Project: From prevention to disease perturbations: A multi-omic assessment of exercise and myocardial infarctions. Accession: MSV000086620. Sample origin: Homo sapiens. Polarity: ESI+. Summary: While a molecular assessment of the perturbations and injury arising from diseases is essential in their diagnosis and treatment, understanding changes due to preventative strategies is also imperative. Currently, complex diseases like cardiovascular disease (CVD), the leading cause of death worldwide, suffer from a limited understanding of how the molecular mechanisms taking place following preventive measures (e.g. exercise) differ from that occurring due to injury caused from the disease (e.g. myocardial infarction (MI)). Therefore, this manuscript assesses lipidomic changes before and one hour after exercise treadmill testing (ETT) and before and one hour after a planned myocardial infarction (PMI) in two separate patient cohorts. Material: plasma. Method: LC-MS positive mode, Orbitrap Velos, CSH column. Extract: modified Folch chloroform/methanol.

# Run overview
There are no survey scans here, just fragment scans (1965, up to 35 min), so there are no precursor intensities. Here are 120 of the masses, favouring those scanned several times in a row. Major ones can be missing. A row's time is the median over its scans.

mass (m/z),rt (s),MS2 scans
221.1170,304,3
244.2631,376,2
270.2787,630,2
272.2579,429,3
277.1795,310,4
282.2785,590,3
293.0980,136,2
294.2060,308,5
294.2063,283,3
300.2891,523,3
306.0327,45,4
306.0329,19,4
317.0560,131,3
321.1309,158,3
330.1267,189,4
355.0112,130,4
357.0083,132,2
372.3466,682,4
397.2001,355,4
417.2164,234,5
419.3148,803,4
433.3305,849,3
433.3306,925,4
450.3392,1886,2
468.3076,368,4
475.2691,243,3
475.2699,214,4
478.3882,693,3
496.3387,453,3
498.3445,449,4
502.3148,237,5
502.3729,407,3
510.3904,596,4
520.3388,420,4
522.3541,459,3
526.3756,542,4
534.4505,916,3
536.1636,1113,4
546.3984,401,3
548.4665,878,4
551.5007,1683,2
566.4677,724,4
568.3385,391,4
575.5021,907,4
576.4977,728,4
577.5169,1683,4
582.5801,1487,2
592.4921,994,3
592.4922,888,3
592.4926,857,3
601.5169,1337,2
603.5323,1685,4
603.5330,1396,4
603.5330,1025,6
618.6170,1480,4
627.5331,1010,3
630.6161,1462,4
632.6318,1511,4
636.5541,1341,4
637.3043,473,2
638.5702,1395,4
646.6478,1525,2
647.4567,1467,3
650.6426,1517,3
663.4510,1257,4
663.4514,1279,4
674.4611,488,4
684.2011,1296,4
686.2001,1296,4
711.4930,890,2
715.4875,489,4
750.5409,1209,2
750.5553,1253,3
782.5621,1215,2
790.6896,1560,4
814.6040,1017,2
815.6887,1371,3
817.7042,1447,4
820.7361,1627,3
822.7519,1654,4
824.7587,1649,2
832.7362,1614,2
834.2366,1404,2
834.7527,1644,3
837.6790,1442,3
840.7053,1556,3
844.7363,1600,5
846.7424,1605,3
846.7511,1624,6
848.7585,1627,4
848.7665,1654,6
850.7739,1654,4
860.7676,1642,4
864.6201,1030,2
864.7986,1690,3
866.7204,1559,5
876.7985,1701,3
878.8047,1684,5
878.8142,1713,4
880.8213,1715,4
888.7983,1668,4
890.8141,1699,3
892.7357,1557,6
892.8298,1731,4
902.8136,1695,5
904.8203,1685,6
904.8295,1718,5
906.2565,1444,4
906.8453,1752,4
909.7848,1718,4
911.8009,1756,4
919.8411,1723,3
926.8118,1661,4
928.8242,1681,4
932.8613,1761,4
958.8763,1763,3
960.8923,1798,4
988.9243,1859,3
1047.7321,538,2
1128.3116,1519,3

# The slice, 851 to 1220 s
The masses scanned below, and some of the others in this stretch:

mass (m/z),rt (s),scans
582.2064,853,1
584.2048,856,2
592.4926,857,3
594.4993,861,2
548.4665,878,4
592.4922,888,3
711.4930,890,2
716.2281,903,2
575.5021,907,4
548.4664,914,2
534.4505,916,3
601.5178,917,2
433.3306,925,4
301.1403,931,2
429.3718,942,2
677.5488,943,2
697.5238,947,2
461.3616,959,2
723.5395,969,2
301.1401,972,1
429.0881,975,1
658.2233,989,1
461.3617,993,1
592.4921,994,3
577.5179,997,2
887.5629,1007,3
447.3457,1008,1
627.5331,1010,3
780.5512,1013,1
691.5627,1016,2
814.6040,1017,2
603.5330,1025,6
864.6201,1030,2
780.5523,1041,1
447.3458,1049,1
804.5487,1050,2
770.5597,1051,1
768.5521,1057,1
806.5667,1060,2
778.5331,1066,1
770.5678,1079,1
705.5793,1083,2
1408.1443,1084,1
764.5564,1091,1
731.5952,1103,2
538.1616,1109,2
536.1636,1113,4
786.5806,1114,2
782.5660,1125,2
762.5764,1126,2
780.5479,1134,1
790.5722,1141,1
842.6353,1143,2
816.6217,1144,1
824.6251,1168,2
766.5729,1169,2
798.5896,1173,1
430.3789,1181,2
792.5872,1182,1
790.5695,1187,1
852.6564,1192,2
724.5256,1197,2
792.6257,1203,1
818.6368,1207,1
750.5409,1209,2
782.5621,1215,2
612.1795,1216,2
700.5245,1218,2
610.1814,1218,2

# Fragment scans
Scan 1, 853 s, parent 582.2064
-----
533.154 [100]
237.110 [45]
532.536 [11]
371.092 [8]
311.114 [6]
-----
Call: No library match. Formula candidates: C29H32N3O10+ 0.12.

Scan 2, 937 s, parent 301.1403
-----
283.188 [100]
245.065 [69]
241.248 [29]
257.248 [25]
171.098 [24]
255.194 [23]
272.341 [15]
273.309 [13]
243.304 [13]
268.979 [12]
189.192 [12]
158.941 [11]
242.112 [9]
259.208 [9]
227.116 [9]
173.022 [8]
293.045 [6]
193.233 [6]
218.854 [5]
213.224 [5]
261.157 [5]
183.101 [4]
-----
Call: Ion formula probably C16H22NaO4+.

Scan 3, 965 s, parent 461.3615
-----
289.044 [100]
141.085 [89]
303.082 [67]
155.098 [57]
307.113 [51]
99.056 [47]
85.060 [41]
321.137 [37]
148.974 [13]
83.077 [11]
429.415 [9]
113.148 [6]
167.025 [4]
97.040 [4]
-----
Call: The ion is C29H49O4+. A better scan would help confirm this. Some main peaks are unassigned, so the spectrum may be mixed.

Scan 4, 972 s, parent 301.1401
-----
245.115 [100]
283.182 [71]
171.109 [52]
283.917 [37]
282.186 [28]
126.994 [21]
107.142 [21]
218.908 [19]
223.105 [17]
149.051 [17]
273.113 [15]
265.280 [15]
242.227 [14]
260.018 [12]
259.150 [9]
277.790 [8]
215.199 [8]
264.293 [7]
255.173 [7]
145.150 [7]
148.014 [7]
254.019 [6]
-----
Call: Ion formula probably C16H22NaO4+.

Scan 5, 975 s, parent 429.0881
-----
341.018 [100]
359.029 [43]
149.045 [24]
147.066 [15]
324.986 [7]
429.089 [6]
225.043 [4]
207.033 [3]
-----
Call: Likely siloxane background ion.

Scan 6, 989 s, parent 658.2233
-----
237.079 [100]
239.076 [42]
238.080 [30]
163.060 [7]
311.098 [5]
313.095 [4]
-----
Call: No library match. Formula candidates: C34H37NNaO11+ 0.13.

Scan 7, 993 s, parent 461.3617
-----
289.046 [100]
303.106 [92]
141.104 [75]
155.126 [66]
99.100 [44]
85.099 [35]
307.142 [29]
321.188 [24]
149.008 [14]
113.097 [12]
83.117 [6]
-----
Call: The ion is C29H49O4+. A better scan would help confirm this. Some main peaks are unassigned, so the spectrum may be mixed.

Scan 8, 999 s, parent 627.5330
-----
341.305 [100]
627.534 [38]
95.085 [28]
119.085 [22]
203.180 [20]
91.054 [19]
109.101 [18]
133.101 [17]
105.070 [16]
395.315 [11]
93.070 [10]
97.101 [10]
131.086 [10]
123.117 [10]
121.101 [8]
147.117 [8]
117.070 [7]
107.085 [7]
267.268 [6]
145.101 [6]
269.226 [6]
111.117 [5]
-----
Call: Ion formula probably C41H71O4+.
Peak assignments:
  m/z 91.054 C7H7+
  m/z 93.070 C7H9+
  m/z 95.085 C7H11+
  m/z 97.101 C7H13+
  m/z 105.070 C8H9+
  m/z 107.085 C8H11+
  m/z 109.101 C8H13+
  m/z 111.117 C8H15+
  m/z 117.070 C9H9+
  m/z 119.085 C9H11+
  m/z 121.101 C9H13+
  m/z 123.117 C9H15+
  m/z 131.086 C10H11+
  m/z 133.101 C10H13+
  m/z 145.101 C11H13+
  m/z 147.117 C11H15+
  m/z 203.180 C15H23+
  m/z 267.268 C18H35O+
  m/z 269.226 C20H29+
  m/z 341.305 C21H41O3+
  m/z 395.315 C24H43O4+
  m/z 627.534 C41H71O4+ (precursor)

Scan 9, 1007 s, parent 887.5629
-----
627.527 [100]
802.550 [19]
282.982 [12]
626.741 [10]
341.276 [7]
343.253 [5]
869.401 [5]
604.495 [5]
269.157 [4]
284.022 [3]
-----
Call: Probably PI 38:4, C47H83O13P, as [M+H]+.

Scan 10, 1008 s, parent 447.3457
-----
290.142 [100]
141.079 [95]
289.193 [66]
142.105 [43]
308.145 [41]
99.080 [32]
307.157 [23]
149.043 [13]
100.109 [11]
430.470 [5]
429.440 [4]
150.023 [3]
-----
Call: Ion formula probably C28H47O4+. Some main peaks are unassigned, so the spectrum may be mixed.

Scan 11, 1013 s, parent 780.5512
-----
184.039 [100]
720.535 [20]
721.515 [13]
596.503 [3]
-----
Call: Probably PC 36:5, C44H78NO8P, as [M+H]+.
Peak assignments:
  m/z 184.039 C11H6NO2+
  m/z 720.535 C42H75NO6P+ loss of C2H4O2
  m/z 721.515 C42H74O7P+ loss of C2H5NO

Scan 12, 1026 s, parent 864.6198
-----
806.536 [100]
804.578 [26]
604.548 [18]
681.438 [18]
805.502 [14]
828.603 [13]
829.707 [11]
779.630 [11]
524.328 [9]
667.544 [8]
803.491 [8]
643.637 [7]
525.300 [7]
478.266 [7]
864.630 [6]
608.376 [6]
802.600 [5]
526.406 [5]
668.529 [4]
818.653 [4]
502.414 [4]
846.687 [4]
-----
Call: Ion formula probably C46H90NO11S+. A better scan would help confirm this. Some main peaks are unassigned, so the spectrum may be mixed.

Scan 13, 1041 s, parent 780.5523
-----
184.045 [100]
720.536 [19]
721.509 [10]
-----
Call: Ion formula probably C44H79NO8P+.

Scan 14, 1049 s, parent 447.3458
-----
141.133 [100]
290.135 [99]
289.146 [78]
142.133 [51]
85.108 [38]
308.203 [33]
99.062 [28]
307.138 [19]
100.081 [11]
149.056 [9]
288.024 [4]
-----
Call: Ion formula probably C28H47O4+. A better scan would help confirm this. Some main peaks are unassigned, so the spectrum may be mixed.

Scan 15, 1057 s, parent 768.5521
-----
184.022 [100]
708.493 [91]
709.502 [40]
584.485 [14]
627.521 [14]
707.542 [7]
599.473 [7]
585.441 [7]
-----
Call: Ion formula probably C43H79NO8P+.
Peak assignments:
  m/z 708.493 C40H71NO7P+ loss of C3H8O
  m/z 709.502 C40H72NO7P+•

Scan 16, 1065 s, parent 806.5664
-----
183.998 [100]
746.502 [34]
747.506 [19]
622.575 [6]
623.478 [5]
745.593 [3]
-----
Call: Ion formula probably C46H81NO8P+.

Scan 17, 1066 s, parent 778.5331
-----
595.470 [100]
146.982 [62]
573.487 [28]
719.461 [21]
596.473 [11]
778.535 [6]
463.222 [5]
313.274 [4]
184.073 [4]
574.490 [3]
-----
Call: Ion formula probably C42H78NNaO8P+.
Peak assignments:
  m/z 146.982 C2H5NaO4P+
  m/z 313.274 C19H37O3+
  m/z 463.222 C23H37NaO6P+
  m/z 719.461 C39H69NaO8P+ loss of C3H9N
  m/z 778.535 C42H78NNaO8P+ (precursor)

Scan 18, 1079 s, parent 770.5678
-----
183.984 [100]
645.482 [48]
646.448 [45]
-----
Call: Ion formula probably C43H81NO8P+. A better scan would help confirm this. Some main peaks are unassigned, so the spectrum may be mixed.

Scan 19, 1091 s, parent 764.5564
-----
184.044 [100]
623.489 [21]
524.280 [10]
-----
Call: Ion formula probably C44H79NO7P+.

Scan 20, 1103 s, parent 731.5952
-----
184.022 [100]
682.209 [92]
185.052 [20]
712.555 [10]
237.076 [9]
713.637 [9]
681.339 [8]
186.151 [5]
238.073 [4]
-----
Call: Ion formula probably C41H82N2O6P+. The selected precursor is its M+2 isotope peak.

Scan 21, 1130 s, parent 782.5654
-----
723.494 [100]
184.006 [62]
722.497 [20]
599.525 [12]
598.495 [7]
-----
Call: Probably PC O-34:2;O, C42H82NO8P, as [M+Na]+.
Peak assignments:
  m/z 723.494 C39H73NaO8P+ loss of C3H9N

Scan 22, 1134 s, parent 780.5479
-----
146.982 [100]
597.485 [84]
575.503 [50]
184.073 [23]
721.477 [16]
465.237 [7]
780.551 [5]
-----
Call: C42H80NNaO8P+; most likely C42H80NO8P as [M+Na]+. No structure assigned.
Peak assignments:
  m/z 146.982 C2H5NaO4P+
  m/z 465.237 C23H39NaO6P+
  m/z 721.477 C39H71NaO8P+ loss of C3H9N
  m/z 780.551 C42H80NNaO8P+ (precursor)

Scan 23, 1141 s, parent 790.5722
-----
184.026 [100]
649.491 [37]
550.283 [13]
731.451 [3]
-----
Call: Ion formula probably C46H81NO7P+. A better scan would help confirm this. Some main peaks are unassigned, so the spectrum may be mixed.

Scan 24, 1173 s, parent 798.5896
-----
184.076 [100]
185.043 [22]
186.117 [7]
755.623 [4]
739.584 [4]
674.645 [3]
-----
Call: Ion formula probably C45H83NO8P+.

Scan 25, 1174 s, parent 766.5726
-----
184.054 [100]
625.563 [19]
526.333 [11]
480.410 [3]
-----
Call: Ion formula probably C44H81NO7P+. Some main peaks are unassigned, so the spectrum may be mixed.

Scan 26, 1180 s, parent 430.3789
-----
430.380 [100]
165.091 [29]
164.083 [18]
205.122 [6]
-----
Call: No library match. Formula candidates: C25H53NO2P+ 0.15.

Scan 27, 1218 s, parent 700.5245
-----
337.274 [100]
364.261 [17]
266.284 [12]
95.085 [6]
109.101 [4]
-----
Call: Lipid PE O-34:3 (C39H74NO7P, [M+H]+), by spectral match. Only the total of carbons and double bonds is known.
Peak assignments:
  m/z 95.085 C7H11+
  m/z 109.101 C8H13+
  m/z 266.284 C18H36N+
  m/z 337.274 C21H37O3+
  m/z 364.261 C18H39NO4P+

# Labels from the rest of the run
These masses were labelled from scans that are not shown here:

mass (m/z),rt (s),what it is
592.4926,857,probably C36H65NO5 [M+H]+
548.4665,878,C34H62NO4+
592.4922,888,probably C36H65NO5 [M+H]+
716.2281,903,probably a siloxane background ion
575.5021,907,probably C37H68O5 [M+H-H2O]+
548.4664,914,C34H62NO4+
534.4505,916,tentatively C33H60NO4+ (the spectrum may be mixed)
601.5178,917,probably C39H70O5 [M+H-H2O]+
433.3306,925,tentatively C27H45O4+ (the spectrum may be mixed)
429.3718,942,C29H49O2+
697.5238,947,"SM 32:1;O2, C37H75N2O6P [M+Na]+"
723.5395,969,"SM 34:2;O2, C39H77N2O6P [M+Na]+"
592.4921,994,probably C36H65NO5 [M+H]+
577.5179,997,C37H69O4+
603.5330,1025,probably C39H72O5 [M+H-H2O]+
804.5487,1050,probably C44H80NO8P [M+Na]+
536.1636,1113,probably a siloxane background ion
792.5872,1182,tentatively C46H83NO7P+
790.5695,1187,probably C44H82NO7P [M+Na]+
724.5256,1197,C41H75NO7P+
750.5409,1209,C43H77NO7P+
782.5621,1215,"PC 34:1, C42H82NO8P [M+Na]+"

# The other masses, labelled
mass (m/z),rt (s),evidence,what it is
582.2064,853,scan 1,unknown
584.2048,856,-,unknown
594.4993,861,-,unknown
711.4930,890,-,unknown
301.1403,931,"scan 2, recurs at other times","tentatively C16H22NaO4+ (perhaps background, or a peak's tail)"
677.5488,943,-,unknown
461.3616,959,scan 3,probably C29H49O4+ (the spectrum may be mixed)
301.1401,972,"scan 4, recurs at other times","tentatively C16H22NaO4+ (perhaps background, or a peak's tail)"
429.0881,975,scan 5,probably a siloxane background ion
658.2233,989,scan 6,unknown
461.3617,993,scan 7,probably C29H49O4+ (the spectrum may be mixed)
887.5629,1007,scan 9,"likely PI 38:4, C47H83O13P [M+H]+"
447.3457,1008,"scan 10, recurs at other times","tentatively C28H47O4+ (the spectrum may be mixed) (perhaps background, or a peak's tail)"
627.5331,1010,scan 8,tentatively C41H71O4+
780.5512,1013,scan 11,"likely PC 36:5, C44H78NO8P [M+H]+"
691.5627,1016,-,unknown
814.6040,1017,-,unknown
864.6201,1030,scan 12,tentatively C46H90NO11S+ (the spectrum may be mixed)
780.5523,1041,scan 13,tentatively C44H79NO8P+
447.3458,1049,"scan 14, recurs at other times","tentatively C28H47O4+ (the spectrum may be mixed) (perhaps background, or a peak's tail)"
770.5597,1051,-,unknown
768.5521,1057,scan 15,tentatively C43H79NO8P+
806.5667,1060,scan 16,tentatively C46H81NO8P+
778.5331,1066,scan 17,tentatively C42H78NNaO8P+
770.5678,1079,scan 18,tentatively C43H81NO8P+ (the spectrum may be mixed)
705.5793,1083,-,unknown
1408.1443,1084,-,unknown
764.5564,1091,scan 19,tentatively C44H79NO7P+
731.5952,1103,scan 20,perhaps an isotope peak of C41H82N2O6P+
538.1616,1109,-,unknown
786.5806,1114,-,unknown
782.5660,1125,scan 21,"likely PC O-34:2;O, C42H82NO8P [M+Na]+"
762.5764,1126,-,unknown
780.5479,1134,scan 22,probably C42H80NO8P [M+Na]+
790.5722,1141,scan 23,tentatively C46H81NO7P+ (the spectrum may be mixed)
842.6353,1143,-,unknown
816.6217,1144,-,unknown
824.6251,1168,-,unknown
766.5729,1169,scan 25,tentatively C44H81NO7P+ (the spectrum may be mixed)
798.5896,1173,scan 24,perhaps an isotope peak of C45H83NO8P+
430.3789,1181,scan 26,unknown
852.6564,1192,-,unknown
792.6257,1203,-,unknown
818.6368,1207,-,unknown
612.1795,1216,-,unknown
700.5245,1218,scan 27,"putatively PE O-34:3, C39H74NO7P [M+H]+"
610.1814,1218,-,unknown